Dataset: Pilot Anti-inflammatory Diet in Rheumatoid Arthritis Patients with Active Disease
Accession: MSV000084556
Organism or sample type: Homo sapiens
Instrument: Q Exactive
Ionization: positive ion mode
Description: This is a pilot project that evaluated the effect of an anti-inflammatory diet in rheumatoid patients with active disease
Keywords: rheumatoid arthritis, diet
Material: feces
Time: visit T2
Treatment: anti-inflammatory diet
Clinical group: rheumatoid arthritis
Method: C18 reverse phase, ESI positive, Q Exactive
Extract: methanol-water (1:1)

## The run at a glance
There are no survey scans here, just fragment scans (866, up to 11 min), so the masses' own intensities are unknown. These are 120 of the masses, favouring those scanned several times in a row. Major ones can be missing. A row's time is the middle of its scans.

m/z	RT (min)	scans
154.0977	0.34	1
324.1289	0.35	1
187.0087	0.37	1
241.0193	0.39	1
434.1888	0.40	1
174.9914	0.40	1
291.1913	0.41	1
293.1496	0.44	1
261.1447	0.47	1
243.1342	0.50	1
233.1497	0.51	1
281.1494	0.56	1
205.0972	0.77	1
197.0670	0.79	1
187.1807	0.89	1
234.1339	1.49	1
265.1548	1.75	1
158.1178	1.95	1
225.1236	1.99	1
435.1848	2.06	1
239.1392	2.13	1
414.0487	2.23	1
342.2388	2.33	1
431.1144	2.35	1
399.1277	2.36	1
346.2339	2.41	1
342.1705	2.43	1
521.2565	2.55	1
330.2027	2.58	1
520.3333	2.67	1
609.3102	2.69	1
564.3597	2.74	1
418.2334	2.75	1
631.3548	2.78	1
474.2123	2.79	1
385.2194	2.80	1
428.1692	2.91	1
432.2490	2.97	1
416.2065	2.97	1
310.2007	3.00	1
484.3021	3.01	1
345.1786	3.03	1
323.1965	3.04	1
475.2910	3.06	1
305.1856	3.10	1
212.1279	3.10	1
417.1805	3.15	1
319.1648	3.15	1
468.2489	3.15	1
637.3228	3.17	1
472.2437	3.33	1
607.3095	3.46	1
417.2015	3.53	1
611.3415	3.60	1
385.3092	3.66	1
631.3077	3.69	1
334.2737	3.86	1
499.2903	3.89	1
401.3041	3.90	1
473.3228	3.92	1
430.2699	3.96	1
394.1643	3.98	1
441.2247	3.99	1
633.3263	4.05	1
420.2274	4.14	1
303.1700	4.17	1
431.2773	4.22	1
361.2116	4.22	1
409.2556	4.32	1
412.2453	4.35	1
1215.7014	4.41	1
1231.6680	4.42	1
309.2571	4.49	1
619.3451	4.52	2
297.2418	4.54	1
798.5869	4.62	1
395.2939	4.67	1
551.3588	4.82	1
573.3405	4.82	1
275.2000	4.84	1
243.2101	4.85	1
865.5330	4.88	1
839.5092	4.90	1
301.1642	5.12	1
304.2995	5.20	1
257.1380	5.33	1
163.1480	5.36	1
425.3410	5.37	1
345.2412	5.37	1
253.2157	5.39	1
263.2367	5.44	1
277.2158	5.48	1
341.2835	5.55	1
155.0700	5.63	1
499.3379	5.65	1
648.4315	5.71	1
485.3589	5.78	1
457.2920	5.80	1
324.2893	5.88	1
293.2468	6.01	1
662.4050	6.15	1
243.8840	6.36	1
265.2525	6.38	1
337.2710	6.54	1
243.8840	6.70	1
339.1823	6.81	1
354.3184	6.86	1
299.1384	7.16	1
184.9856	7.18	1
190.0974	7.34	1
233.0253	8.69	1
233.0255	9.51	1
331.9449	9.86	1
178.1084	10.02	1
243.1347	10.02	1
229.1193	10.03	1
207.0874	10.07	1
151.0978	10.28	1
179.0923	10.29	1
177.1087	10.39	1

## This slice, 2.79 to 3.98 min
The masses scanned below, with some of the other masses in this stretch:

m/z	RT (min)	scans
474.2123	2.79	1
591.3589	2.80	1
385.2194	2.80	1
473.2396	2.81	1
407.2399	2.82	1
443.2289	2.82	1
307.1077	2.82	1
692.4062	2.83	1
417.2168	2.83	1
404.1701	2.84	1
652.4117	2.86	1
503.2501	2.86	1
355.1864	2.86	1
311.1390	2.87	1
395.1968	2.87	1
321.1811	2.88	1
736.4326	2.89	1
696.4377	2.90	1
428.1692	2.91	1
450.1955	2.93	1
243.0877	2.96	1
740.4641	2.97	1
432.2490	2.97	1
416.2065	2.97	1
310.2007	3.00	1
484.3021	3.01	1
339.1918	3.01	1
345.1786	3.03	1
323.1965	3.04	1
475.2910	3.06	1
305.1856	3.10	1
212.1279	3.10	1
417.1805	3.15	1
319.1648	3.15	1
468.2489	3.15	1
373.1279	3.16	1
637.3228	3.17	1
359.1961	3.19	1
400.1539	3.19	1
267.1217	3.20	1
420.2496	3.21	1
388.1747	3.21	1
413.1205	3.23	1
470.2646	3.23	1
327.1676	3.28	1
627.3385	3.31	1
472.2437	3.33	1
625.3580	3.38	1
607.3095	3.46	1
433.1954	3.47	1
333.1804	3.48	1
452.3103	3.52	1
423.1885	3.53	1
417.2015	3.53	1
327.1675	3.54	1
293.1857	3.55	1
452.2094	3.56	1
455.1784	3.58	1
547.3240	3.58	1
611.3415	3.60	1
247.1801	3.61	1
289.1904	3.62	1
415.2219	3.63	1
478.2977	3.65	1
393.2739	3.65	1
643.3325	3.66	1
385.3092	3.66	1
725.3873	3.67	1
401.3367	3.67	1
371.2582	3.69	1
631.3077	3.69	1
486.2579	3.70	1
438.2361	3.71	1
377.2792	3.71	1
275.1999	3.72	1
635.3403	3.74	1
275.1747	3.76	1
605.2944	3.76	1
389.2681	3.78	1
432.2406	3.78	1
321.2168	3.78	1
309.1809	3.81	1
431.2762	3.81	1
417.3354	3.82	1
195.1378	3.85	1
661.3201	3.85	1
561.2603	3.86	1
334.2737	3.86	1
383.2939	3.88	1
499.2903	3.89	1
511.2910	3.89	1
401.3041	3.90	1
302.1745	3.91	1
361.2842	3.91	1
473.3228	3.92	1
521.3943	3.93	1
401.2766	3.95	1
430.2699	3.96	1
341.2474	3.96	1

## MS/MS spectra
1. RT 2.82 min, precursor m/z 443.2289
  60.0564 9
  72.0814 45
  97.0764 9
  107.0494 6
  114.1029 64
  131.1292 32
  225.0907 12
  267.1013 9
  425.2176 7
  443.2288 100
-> Ion C23H31N4O5+, likely [M+H]+ of C23H30N4O5; structure open. Estimated probability 0.99.
Peak formulas, by exact mass:
72.0814 C4H10N+
97.0764 C5H9N2+
107.0494 C7H7O+
114.1029 C5H12N3+
131.1292 C5H15N4+
225.0907 C15H13O2+
267.1013 C17H15O3+
425.2176 C23H29N4O4+ (loss of H2O)
443.2288 C23H31N4O5+ precursor

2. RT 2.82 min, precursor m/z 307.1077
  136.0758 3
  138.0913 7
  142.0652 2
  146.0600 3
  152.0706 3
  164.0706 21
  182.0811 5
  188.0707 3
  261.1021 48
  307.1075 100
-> Ion formula C18H15N2O3+; adduct and structure open. Estimated probability 0.99.
Peak formulas, by exact mass:
136.0758 C8H10NO+
142.0652 C10H8N+
146.0600 C9H8NO+
152.0706 C8H10NO2+
164.0706 C9H10NO2+
188.0707 C11H10NO2+
261.1021 C17H13N2O+ (loss of CH2O2)
307.1075 C18H15N2O3+ precursor

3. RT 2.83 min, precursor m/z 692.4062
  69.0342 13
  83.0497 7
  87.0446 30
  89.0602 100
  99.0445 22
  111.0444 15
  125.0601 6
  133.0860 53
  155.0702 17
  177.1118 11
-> Ion C30H62NO16+, likely [M+NH4]+ of C30H58O16; structure open. Estimated probability 0.97.
Peak formulas, by exact mass:
69.0342 C4H5O+
83.0497 C5H7O+
87.0446 C4H7O2+
89.0602 C4H9O2+
99.0445 C5H7O2+
111.0444 C6H7O2+
125.0601 C7H9O2+
133.0860 C6H13O3+
155.0702 C8H11O3+
177.1118 C8H17O4+

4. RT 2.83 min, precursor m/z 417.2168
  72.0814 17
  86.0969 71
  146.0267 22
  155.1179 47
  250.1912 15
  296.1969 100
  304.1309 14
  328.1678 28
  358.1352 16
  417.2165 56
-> Ion formula C18H33N4O5S+; adduct and structure open. Estimated probability 0.99.
Peak formulas, by exact mass:
72.0814 C4H10N+
86.0969 C5H12N+
146.0267 C5H8NO2S+
155.1179 C8H15N2O+
250.1912 C14H24N3O+
296.1969 C15H26N3O3+
417.2165 C18H33N4O5S+ precursor

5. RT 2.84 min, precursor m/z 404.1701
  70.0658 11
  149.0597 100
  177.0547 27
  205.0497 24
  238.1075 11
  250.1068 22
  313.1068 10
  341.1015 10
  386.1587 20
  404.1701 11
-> Ion formula C21H26NO7+; adduct and structure open. Estimated probability 0.99.
Peak formulas, by exact mass:
70.0658 C4H8N+
149.0597 C9H9O2+
177.0547 C10H9O3+
205.0497 C11H9O4+
238.1075 C12H16NO4+
250.1068 C13H16NO4+
313.1068 C18H17O5+ (loss of C3H9NO2)
341.1015 C19H17O6+
386.1587 C21H24NO6+ (loss of H2O)
404.1701 C21H26NO7+ precursor

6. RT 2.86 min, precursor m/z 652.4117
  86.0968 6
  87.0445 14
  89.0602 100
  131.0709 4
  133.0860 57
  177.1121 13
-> Tentative composition C28H62NO15+. Estimated probability 0.90.
Peak formulas, by exact mass:
87.0445 C4H7O2+
89.0602 C4H9O2+
131.0709 C6H11O3+
133.0860 C6H13O3+
177.1121 C8H17O4+

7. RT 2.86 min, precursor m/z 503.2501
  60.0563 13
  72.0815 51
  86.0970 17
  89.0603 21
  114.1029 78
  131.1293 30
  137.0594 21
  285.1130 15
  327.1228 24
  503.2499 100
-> Ion C25H35N4O7+, likely [M+H]+ of C25H34N4O7; structure open. Estimated probability 0.96.
Peak formulas, by exact mass:
72.0815 C4H10N+
86.0970 C5H12N+
114.1029 C5H12N3+
131.1293 C5H15N4+
137.0594 C8H9O2+
285.1130 C17H17O4+
327.1228 C19H19O5+
503.2499 C25H35N4O7+ precursor

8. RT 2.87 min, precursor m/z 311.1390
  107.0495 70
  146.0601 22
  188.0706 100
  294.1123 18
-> [M+H]+ of C18H18N2O3; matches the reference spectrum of O=C(O)C(Cc1c[nH]c2ccccc12)NCc1ccccc1O. A positional isomer or stereoisomer could give the same spectrum.
Peak formulas, by exact mass:
107.0495 C7H7O+ (*Cc1ccccc1O)
146.0601 C9H8NO+
188.0706 C11H10NO2+ (*C(Cc1c[nH]c2ccccc12)C(=O)O)
294.1123 C18H16NO3+ (loss of NH3)

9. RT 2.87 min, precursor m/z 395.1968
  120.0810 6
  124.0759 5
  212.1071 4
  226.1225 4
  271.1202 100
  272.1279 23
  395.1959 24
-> Tentative composition C23H27N2O4+. Estimated probability 0.81.
Peak formulas, by exact mass:
120.0810 C8H10N+
124.0759 C7H10NO+
212.1071 C14H14NO+
226.1225 C15H16NO+
271.1202 C16H17NO3+•
272.1279 C16H18NO3+
395.1959 C23H27N2O4+ precursor

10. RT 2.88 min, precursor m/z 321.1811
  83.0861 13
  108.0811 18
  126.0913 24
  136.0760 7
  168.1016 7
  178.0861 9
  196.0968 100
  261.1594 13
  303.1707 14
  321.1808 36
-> Tentative composition C17H25N2O4+. Estimated probability 0.81.
Peak formulas, by exact mass:
83.0861 C6H11+
108.0811 C7H10N+
126.0913 C7H12NO+
136.0760 C8H10NO+
168.1016 C9H14NO2+
178.0861 C10H12NO2+
196.0968 C10H14NO3+
261.1594 C15H21N2O2+ (loss of C2H4O2)
303.1707 C17H23N2O3+ (loss of H2O)
321.1808 C17H25N2O4+ precursor

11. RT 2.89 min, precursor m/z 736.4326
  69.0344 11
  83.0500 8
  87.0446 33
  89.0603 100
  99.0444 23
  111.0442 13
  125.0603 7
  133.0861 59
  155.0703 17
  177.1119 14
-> Ion C32H66NO17+, likely [M+NH4]+ of C32H62O17; structure open. Estimated probability 0.87.
Candidates for C32H62O17 [M+NH4]+, with the chance of each:
OCCOCCOCCOCCOCCOCCOCCOC1COC2C(OCCOCCOCCOCCOCCOCCO)COC12 (in silico), p=0.12
not listed, p=0.88
Peak formulas, by exact mass:
69.0344 C4H5O+
83.0500 C5H7O+
87.0446 C4H7O2+
89.0603 C4H9O2+
99.0444 C5H7O2+
111.0442 C6H7O2+
125.0603 C7H9O2+
133.0861 C6H13O3+
155.0703 C8H11O3+
177.1119 C8H17O4+

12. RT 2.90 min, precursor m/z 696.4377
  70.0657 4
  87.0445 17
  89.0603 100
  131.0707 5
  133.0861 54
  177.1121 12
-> Likely HO-PEG15-OH, OCCOCCOCCOCCOCCOCCOCCOCCOCCOCCOCCOCCOCCOCCOCCO (C30H62O16, [M+NH4]+). Estimated probability 0.89.
Candidates for C30H62O16 [M+NH4]+, with the chance of each:
HO-PEG15-OH, OCCOCCOCCOCCOCCOCCOCCOCCOCCOCCOCCOCCOCCOCCOCCO, p=0.89
not listed, p=0.11
Peak formulas, by exact mass:
87.0445 C4H7O2+
89.0603 C4H9O2+ (*CCOCCO)
131.0707 C6H11O3+
133.0861 C6H13O3+ (*CCOCCOCCO)
177.1121 C8H17O4+ (*CCOCCOCCOCCO)

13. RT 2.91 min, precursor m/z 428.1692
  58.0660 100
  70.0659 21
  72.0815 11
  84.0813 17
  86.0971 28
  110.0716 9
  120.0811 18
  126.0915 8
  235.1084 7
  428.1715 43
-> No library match. No confident formula. Fragments with one fitting formula: 126.0915 C7H12NO+, 120.0811 C8H10N+, 110.0716 C5H8N3+, 86.0971 C5H12N+, 84.0813 C5H10N+, 72.0815 C4H10N+, 70.0659 C4H8N+, 58.0660 C3H8N+. Possible markers: 120.0811 (phenylalanine immonium), 86.0971 (leucine or isoleucine immonium), 84.0813 (lysine or pipecolate immonium).

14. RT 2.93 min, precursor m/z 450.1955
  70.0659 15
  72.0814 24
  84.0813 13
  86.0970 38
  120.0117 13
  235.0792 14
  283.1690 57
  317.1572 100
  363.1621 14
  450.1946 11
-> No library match. No confident formula. Fragments with one fitting formula: 86.0970 C5H12N+, 84.0813 C5H10N+, 72.0814 C4H10N+, 70.0659 C4H8N+. Possible markers: 86.0970 (leucine or isoleucine immonium).

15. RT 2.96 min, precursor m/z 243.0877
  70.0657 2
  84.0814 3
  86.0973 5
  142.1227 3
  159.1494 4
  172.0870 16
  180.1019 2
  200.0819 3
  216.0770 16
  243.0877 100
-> Likely lumichrome, Cc1cc2nc3[nH]c(=O)[nH]c(=O)c3nc2cc1C (C12H10N4O2, [M+H]+). Estimated probability 0.84.
Candidates for C12H10N4O2 [M+H]+, with the chance of each:
lumichrome, Cc1cc2nc3[nH]c(=O)[nH]c(=O)c3nc2cc1C, p=0.84
not listed, p=0.16
Peak formulas, by exact mass:
172.0870 C10H10N3+ (loss of C2HNO2)
200.0819 C11H10N3O+ (loss of HNCO)
216.0770 C11H10N3O2+ (loss of HCN)
243.0877 C12H11N4O2+ precursor

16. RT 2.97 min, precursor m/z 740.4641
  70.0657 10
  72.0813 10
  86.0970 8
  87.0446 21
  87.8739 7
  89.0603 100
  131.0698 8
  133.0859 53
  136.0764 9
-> Likely HO-PEG16-OH, OCCOCCOCCOCCOCCOCCOCCOCCOCCOCCOCCOCCOCCOCCOCCOCCO (C32H66O17, [M+NH4]+). Estimated probability 0.81.
Candidates for C32H66O17 [M+NH4]+, with the chance of each:
HO-PEG16-OH, OCCOCCOCCOCCOCCOCCOCCOCCOCCOCCOCCOCCOCCOCCOCCOCCO, p=0.81
not listed, p=0.19
Peak formulas, by exact mass:
87.0446 C4H7O2+
89.0603 C4H9O2+ (*CCOCCO)
131.0698 C6H11O3+
133.0859 C6H13O3+ (*CCOCCOCCO)

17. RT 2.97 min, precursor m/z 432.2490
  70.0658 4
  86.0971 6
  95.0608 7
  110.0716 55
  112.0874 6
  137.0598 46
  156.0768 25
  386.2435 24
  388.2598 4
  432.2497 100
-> Ion C23H34N3O5+, likely [M+H]+ of C23H33N3O5; structure open. Estimated probability 0.71.
Candidates for C23H33N3O5 [M+H]+, with the chance of each:
COc1cc(CCCCCCCCCC(=O)NC(Cc2cnc[nH]2)C(=O)O)ccc1O (in silico), p=0.06
O=C(CCCCCCCCCCc1ccc(O)c(O)c1)NC(Cc1cnc[nH]1)C(=O)O (in silico), p=0.03
CCCCCC(CC(=O)CCc1ccc(O)c(OC)c1)n1cnc(CC(N)C(=O)O)c1 (in silico), p=0.03
not listed, p=0.88
Peak formulas, by exact mass:
70.0658 C4H8N+
86.0971 C5H12N+
95.0608 C5H7N2+
110.0716 C5H8N3+
112.0874 C5H10N3+
137.0598 C8H9O2+
156.0768 C6H10N3O2+
386.2435 C22H32N3O3+ (loss of CH2O2)
388.2598 C22H34N3O3+ (loss of CO2)
432.2497 C23H34N3O5+ precursor

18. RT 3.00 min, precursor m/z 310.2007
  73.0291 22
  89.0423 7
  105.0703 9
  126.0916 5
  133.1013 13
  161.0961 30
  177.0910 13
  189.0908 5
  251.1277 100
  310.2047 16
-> Ion C17H28NO4+, likely [M]+ of C17H28NO4; structure open. Estimated probability 0.88.
Peak formulas, by exact mass:
73.0291 C3H5O2+
105.0703 C8H9+
126.0916 C7H12NO+
133.1013 C10H13+
161.0961 C11H13O+
177.0910 C11H13O2+
251.1277 C14H19O4+ (loss of C3H9N)
310.2047 C17H28NO4+ precursor

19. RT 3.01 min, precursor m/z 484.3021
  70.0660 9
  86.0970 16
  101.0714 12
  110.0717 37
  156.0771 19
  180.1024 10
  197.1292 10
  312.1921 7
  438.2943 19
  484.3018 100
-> Tentative composition C24H42N3O7+. Estimated probability 0.54.
Peak formulas, by exact mass:
70.0660 C4H8N+
86.0970 C5H12N+
101.0714 C4H9N2O+
110.0717 C5H8N3+
156.0771 C6H10N3O2+
180.1024 C10H14NO2+
197.1292 C10H17N2O2+
312.1921 C15H26N3O4+
484.3018 C24H42N3O7+ precursor

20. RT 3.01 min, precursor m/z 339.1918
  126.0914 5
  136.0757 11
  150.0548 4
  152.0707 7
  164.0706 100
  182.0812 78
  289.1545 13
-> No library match. Formula candidates: C17H27N2O5+ 0.83. If right, neutral C17H26N2O5, [M+H]+. If C17H27N2O5+: fragment formulas: 289.1545 C16H21N2O3+, 182.0812 C9H12NO3+, 164.0706 C9H10NO2+, 152.0707 C8H10NO2+, 150.0548 C8H8NO2+, 136.0757 C8H10NO+, 126.0914 C7H12NO+.

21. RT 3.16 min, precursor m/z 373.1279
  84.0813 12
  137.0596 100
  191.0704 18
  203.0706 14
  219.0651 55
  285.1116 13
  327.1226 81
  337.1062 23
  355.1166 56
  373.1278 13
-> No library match. No confident formula. Losses from the precursor: CH2O2 to 327.1226. Fragments with one fitting formula: 84.0813 C5H10N+.

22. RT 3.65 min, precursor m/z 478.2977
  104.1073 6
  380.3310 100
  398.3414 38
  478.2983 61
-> Tentative composition C27H44NO4S+. Estimated probability 0.56.
Peak formulas, by exact mass:
104.1073 C5H14NO+
380.3310 C27H42N+ (loss of H2O4S)
398.3414 C27H44NO+ (loss of SO3)
478.2983 C27H44NO4S+ precursor

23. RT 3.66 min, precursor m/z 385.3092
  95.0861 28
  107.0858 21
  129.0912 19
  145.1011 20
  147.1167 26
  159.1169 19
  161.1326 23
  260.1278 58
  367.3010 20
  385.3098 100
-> Ion formula C26H41O2+; adduct and structure open. Estimated probability 1.00.
Peak formulas, by exact mass:
95.0861 C7H11+
107.0858 C8H11+
129.0912 C7H13O2+
145.1011 C11H13+
147.1167 C11H15+
159.1169 C12H15+
161.1326 C12H17+
367.3010 C26H39O+ (loss of H2O)
385.3098 C26H41O2+ precursor

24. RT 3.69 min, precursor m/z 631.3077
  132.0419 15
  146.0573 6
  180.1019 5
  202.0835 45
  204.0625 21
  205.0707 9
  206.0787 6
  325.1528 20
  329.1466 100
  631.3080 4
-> Tentative composition C33H44N4NaO7+. Estimated probability 0.51.
Candidates for C33H44N4O7 [M+Na]+, with the chance of each:
CCC1=C(C)C(Cc2[nH]c(Cc3[nH]c(CC4NC(=O)C(C)=C4CCO)c(C)c3CCC(=O)O)c(CCC(=O)O)c2C)NC1=O, p=0.25
not listed, p=0.75
Peak formulas, by exact mass:
132.0419 C6H7NNaO+
146.0573 C7H9NNaO+
180.1019 C10H14NO2+
206.0787 C9H13NNaO3+
325.1528 C17H22N2NaO3+
631.3080 C33H44N4NaO7+ precursor

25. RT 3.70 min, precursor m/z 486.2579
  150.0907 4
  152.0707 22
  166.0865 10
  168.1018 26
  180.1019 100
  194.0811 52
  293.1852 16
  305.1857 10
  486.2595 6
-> Ion C26H36N3O6+, likely [M+H]+ of C26H35N3O6; structure open. Estimated probability 0.80.
Candidates for C26H35N3O6 [M+H]+, with the chance of each:
CCC1C(=O)NC(Cc2[nH]c(Cc3[nH]c(C=O)c(C)c3CCC(=O)O)c(CCC(=O)O)c2C)C1C (in silico), p=0.12
not listed, p=0.88
Peak formulas, by exact mass:
150.0907 C9H12NO+
152.0707 C8H10NO2+
166.0865 C9H12NO2+
168.1018 C9H14NO2+
180.1019 C10H14NO2+
194.0811 C10H12NO3+
293.1852 C16H25N2O3+
305.1857 C17H25N2O3+
486.2595 C26H36N3O6+ precursor

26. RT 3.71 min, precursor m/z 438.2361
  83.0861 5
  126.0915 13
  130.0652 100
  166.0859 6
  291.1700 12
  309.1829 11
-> Ion C25H32N3O4+, likely [M+H]+ of C25H31N3O4; structure open. Estimated probability 0.74.
Peak formulas, by exact mass:
83.0861 C6H11+
126.0915 C7H12NO+
130.0652 C9H8N+
166.0859 C9H12NO2+
291.1700 C16H23N2O3+
309.1829 C19H23N3O+•

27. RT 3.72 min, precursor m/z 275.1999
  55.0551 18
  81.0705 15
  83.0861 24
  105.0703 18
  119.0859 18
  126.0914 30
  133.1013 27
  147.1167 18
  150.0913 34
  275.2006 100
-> Ion formula C18H27O2+; adduct and structure open. Estimated probability 1.00.
Peak formulas, by exact mass:
55.0551 C4H7+
81.0705 C6H9+
83.0861 C6H11+
105.0703 C8H9+
119.0859 C9H11+
133.1013 C10H13+
147.1167 C11H15+
275.2006 C18H27O2+ precursor

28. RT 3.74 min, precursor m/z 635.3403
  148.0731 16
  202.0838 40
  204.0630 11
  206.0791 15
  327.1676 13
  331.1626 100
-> Tentative composition C33H48N4NaO7+. A better scan would help confirm this. Estimated probability 0.73.
Peak formulas, by exact mass:
148.0731 C7H11NNaO+
202.0838 C10H13NNaO2+
204.0630 C9H11NNaO3+
206.0791 C9H13NNaO3+

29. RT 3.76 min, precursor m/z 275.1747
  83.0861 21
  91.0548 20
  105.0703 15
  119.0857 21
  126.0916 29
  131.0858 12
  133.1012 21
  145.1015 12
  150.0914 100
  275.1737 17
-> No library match. Formula candidates: C16H23N2O2+ 0.69. If right, neutral C16H22N2O2, [M+H]+. If C16H23N2O2+: assigned product ions: 150.0914 C9H12NO+, 145.1015 C11H13+, 133.1012 C10H13+, 131.0858 C10H11+, 126.0916 C7H12NO+, 119.0857 C9H11+, 105.0703 C8H9+, 91.0548 C7H7+, 83.0861 C6H11+.

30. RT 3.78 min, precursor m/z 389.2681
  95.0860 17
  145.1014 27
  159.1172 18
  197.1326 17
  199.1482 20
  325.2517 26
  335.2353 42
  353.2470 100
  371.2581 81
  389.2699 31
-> Ion formula C24H37O4+; adduct and structure open. A better scan would help confirm this. Estimated probability 0.98.
Candidates, with the chance of each:
3,6-Diketocholanic acid, CC(CCC(=O)O)C1CCC2C3CC(=O)C4CC(=O)CCC4(C)C3CCC12C as [M+H]+, p=0.06
CC(CCC(=O)O)C1CCC2C3C(=O)C(O)C4CC(O)CCC4(C)C3CCC12C as [M+H-H2O]+, p=0.06
3beta-Hydroxy-7-oxochol-5-en-24-oic Acid, CC(CCC(=O)O)C1CCC2C3C(=O)C=C4CC(O)CCC4(C)C3CCC12C as [M+H]+, p=0.05
not listed, p=0.83
Peak formulas, by exact mass:
95.0860 C7H11+
145.1014 C11H13+
159.1172 C12H15+
197.1326 C15H17+
199.1482 C15H19+
325.2517 C23H33O+ (loss of CH2O2 + H2O)
353.2470 C24H33O2+ (loss of 2 H2O)
371.2581 C24H35O3+ (loss of H2O)
389.2699 C24H37O4+ precursor

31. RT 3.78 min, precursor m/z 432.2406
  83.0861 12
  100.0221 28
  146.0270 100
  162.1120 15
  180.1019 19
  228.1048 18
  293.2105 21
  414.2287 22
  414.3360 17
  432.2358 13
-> Ion C21H38NO6S+, likely [M+H]+ of C21H37NO6S; structure open. A better scan would help confirm this. Estimated probability 0.83.
Candidates for C21H37NO6S [M+H]+, with the chance of each:
CCCCCC(O)C(C=CC(=O)CCCCCCCC(=O)O)SCC(N)C(=O)O (in silico), p=0.10
CCCCCC1OC1C(CC(=O)CCCCCCCC(=O)O)SCC(N)C(=O)O (in silico), p=0.06
not listed, p=0.84
Peak formulas, by exact mass:
83.0861 C6H11+
100.0221 C4H6NS+
146.0270 C5H8NO2S+
162.1120 C7H16NO3+
180.1019 C10H14NO2+
228.1048 C11H18NO2S+
293.2105 C18H29O3+

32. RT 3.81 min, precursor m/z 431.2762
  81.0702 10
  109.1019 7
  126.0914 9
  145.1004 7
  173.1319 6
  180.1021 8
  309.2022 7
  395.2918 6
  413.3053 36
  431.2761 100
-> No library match. No confident formula. Fragments with one fitting formula: 126.0914 C7H12NO+, 109.1019 C8H13+, 81.0702 C6H9+.

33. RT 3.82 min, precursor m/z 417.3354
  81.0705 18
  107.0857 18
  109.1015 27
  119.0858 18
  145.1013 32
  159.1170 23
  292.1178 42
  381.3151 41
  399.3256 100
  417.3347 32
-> Ion formula C27H45O3+; adduct and structure open. Estimated probability 1.00. Likely class: Steroids and steroid derivatives.
Candidates for C27H48O5 [M+H-2H2O]+, with the chance of each:
CC(CO)CC(O)CC(C)C1CCC2C3C(O)CC4CC(O)CCC4(C)C3CC(O)C12C, p=0.08
5beta-Bufol, CC(CCCC(C)(O)CO)C1CCC2C3C(O)CC4CC(O)CCC4(C)C3CC(O)C12C, p=0.03
not listed, p=0.89
Peak formulas, by exact mass:
81.0705 C6H9+
107.0857 C8H11+
109.1015 C8H13+
119.0858 C9H11+
145.1013 C11H13+
159.1170 C12H15+
381.3151 C27H41O+ (loss of 2 H2O)
399.3256 C27H43O2+ (loss of H2O)
417.3347 C27H45O3+ precursor

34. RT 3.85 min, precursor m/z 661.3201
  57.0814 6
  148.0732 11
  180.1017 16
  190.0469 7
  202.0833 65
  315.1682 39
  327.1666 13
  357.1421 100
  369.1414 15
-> Ion C34H46N4NaO8+, likely [M+Na]+ of C34H46N4O8; structure open. Estimated probability 0.79. Likely class: Tetrapyrroles and derivatives.
Peak formulas, by exact mass:
148.0732 C7H11NNaO+
180.1017 C10H14NO2+
327.1666 C14H23N4O5+

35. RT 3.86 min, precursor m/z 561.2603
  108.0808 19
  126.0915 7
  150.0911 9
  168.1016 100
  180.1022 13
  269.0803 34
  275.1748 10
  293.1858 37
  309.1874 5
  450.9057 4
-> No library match. No confident formula. Fragments with one fitting formula: 126.0915 C7H12NO+, 108.0808 C7H10N+.

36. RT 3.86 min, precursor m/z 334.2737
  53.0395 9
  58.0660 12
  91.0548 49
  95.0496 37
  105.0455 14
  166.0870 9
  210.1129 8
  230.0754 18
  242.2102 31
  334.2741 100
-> Tentative composition C21H36NO2+. Estimated probability 0.84.
Peak formulas, by exact mass:
53.0395 C4H5+
58.0660 C3H8N+
91.0548 C7H7+
95.0496 C6H7O+
166.0870 C9H12NO2+
334.2741 C21H36NO2+ precursor

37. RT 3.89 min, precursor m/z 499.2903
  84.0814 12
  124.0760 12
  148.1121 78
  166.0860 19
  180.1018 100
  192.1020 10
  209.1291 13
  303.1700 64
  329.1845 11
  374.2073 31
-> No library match. Formula candidates: C27H39N4O5+ 0.11. Fragments with one fitting formula: 148.1121 C10H14N+, 124.0760 C7H10NO+, 84.0814 C5H10N+.

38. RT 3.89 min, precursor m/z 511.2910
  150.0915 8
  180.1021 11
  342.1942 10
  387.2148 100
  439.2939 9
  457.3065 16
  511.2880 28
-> Tentative composition C28H39N4O5+. Another ion of the same compound would help confirm this. Estimated probability 0.59.
Peak formulas, by exact mass:
150.0915 C9H12NO+
180.1021 C10H14NO2+
342.1942 C20H26N2O3+•
387.2148 C21H29N3O4+•
511.2880 C28H39N4O5+ precursor

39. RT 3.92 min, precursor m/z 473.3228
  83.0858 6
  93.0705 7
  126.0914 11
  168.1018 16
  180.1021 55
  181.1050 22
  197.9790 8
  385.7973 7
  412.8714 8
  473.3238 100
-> Tentative composition C27H46NaO5+. Another ion of the same compound would help confirm this. Much of the strong signal is not assigned to this ion.

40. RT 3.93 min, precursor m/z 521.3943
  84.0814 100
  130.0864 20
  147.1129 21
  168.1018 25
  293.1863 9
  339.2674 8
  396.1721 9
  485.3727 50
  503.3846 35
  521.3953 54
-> Ion C30H53N2O5+, likely [M+H]+ of C30H52N2O5; structure open. Estimated probability 0.92.
Candidates for C30H52N2O5 [M+H]+, with the chance of each:
Lys-CDCA, CC(CCC(=O)NC(CCCCN)C(=O)O)C1CCC2C3C(O)CC4CC(O)CCC4(C)C3CCC12C, p=0.05
CC(CCC(=O)NCCCCC(N)C(=O)O)C1CCC2C3C(O)CC4CC(O)CCC4(C)C3CCC12C (in silico), p=0.04
CC(CCC(=O)NCCCCC(N)C(=O)O)C1CCC2C3CCC4CC(O)CCC4(C)C3CC(O)C12C, p=0.04
CC(CCC(=O)NCCCCC(N)C(=O)O)C1CCC2C3CC(O)C4CC(O)CCC4(C)C3CCC12C (in silico), p=0.04
not listed, p=0.83
Peak formulas, by exact mass:
84.0814 C5H10N+
130.0864 C6H12NO2+
147.1129 C6H15N2O2+
168.1018 C9H14NO2+
293.1863 C16H25N2O3+
485.3727 C30H49N2O3+ (loss of 2 H2O)
503.3846 C30H51N2O4+ (loss of H2O)
521.3953 C30H53N2O5+ precursor

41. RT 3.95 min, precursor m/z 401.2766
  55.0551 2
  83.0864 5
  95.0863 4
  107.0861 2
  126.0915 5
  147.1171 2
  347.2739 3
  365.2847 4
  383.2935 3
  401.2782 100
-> Ion C22H38N2NaO3+, likely [M+Na]+ of C22H38N2O3; structure open. Another ion of the same compound would help confirm this. Estimated probability 0.82.
Peak formulas, by exact mass:
55.0551 C4H7+
83.0864 C6H11+
95.0863 C7H11+
107.0861 C8H11+
126.0915 C7H12NO+
147.1171 C11H15+
401.2782 C22H38N2NaO3+ precursor

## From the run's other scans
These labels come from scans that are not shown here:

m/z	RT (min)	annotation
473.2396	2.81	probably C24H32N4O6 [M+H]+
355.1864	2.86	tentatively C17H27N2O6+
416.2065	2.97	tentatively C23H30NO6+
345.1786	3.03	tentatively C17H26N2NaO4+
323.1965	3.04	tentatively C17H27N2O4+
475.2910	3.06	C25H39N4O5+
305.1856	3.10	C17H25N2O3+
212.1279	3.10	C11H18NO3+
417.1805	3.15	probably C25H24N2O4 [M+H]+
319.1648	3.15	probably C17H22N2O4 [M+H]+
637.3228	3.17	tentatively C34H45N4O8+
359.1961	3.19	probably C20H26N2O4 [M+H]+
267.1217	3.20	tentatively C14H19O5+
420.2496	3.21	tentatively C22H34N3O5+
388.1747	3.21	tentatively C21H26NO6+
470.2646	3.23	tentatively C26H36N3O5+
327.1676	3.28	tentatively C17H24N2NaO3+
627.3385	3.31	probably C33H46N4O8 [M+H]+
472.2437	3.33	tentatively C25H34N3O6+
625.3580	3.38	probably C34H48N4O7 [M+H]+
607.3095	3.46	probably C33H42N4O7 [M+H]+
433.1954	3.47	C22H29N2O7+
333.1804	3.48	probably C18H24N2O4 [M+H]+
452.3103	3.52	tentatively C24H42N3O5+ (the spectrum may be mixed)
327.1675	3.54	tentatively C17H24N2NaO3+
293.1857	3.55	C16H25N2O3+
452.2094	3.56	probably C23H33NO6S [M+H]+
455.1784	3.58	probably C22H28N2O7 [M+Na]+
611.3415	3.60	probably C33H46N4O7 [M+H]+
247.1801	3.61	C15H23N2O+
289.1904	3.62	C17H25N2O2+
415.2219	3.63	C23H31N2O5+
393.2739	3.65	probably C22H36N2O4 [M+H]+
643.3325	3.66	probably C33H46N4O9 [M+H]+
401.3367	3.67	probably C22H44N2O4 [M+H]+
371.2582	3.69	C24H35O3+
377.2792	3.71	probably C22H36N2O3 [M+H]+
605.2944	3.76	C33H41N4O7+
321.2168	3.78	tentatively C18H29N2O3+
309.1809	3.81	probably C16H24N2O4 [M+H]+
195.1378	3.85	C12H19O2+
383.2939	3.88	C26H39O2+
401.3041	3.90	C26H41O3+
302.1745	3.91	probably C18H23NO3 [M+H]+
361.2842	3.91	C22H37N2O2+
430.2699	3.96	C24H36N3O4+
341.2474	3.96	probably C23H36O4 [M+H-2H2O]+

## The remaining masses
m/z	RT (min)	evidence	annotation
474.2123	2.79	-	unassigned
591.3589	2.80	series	likely a PEG-type polymer or detergent, one of a series with steps of C2H4O
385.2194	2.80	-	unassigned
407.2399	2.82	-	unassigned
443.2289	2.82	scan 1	probably C23H30N4O5 [M+H]+
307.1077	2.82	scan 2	C18H15N2O3+
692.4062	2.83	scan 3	probably C30H58O16 [M+NH4]+, in a PEG-type series, so probably a contaminant
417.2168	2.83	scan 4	C18H33N4O5S+
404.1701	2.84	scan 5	C21H26NO7+
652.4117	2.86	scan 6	tentatively C28H62NO15+, in a PEG-type series, so probably a contaminant
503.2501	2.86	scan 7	probably C25H34N4O7 [M+H]+
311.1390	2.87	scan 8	putatively O=C(O)C(Cc1c[nH]c2ccccc12)NCc1ccccc1O, C18H18N2O3 [M+H]+
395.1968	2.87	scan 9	tentatively C23H27N2O4+
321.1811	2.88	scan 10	tentatively C17H25N2O4+
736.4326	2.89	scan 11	probably C32H62O17 [M+NH4]+, in a PEG-type series, so probably a contaminant
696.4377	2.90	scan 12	likely HO-PEG15-OH, C30H62O16 [M+NH4]+, usually a lab contaminant
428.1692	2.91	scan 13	unassigned
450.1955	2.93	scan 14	unassigned
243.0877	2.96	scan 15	likely lumichrome, C12H10N4O2 [M+H]+
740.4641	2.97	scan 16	likely HO-PEG16-OH, C32H66O17 [M+NH4]+, usually a lab contaminant
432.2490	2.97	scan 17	probably C23H33N3O5 [M+H]+
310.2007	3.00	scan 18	probably C17H28NO4 [M]+
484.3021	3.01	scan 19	tentatively C24H42N3O7+
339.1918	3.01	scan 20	unassigned
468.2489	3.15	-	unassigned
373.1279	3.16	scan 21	unassigned
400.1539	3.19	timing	probably [M+H-NH3]+ of the molecule that gives 417.1805 (C25H24N2O4)
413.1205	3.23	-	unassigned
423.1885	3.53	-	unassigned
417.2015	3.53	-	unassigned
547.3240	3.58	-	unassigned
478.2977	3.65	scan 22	tentatively C27H44NO4S+
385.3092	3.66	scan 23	C26H41O2+
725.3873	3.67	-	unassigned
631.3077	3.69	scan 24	tentatively C33H44N4NaO7+
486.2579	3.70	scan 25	probably C26H35N3O6 [M+H]+
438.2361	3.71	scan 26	probably C25H31N3O4 [M+H]+
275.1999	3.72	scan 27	C18H27O2+
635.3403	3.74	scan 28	tentatively C33H48N4NaO7+
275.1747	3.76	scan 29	unassigned
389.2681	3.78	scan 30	probably C24H37O4+
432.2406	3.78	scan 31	probably C21H37NO6S [M+H]+
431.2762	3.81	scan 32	unassigned
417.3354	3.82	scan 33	C27H45O3+
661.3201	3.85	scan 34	probably C34H46N4O8 [M+Na]+
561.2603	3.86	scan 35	unassigned
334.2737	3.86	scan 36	tentatively C21H36NO2+
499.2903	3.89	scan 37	unassigned
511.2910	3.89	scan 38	tentatively C28H39N4O5+
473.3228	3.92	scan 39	tentatively C27H46NaO5+ (the spectrum may be mixed)
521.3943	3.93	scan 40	probably C30H52N2O5 [M+H]+
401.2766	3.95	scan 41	probably C22H38N2O3 [M+Na]+

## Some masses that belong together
- At 3.15 min, 2 masses probably come from one molecule, C25H24N2O4: 417.1805 [M+H]+ and 400.1539 [M+H-NH3]+.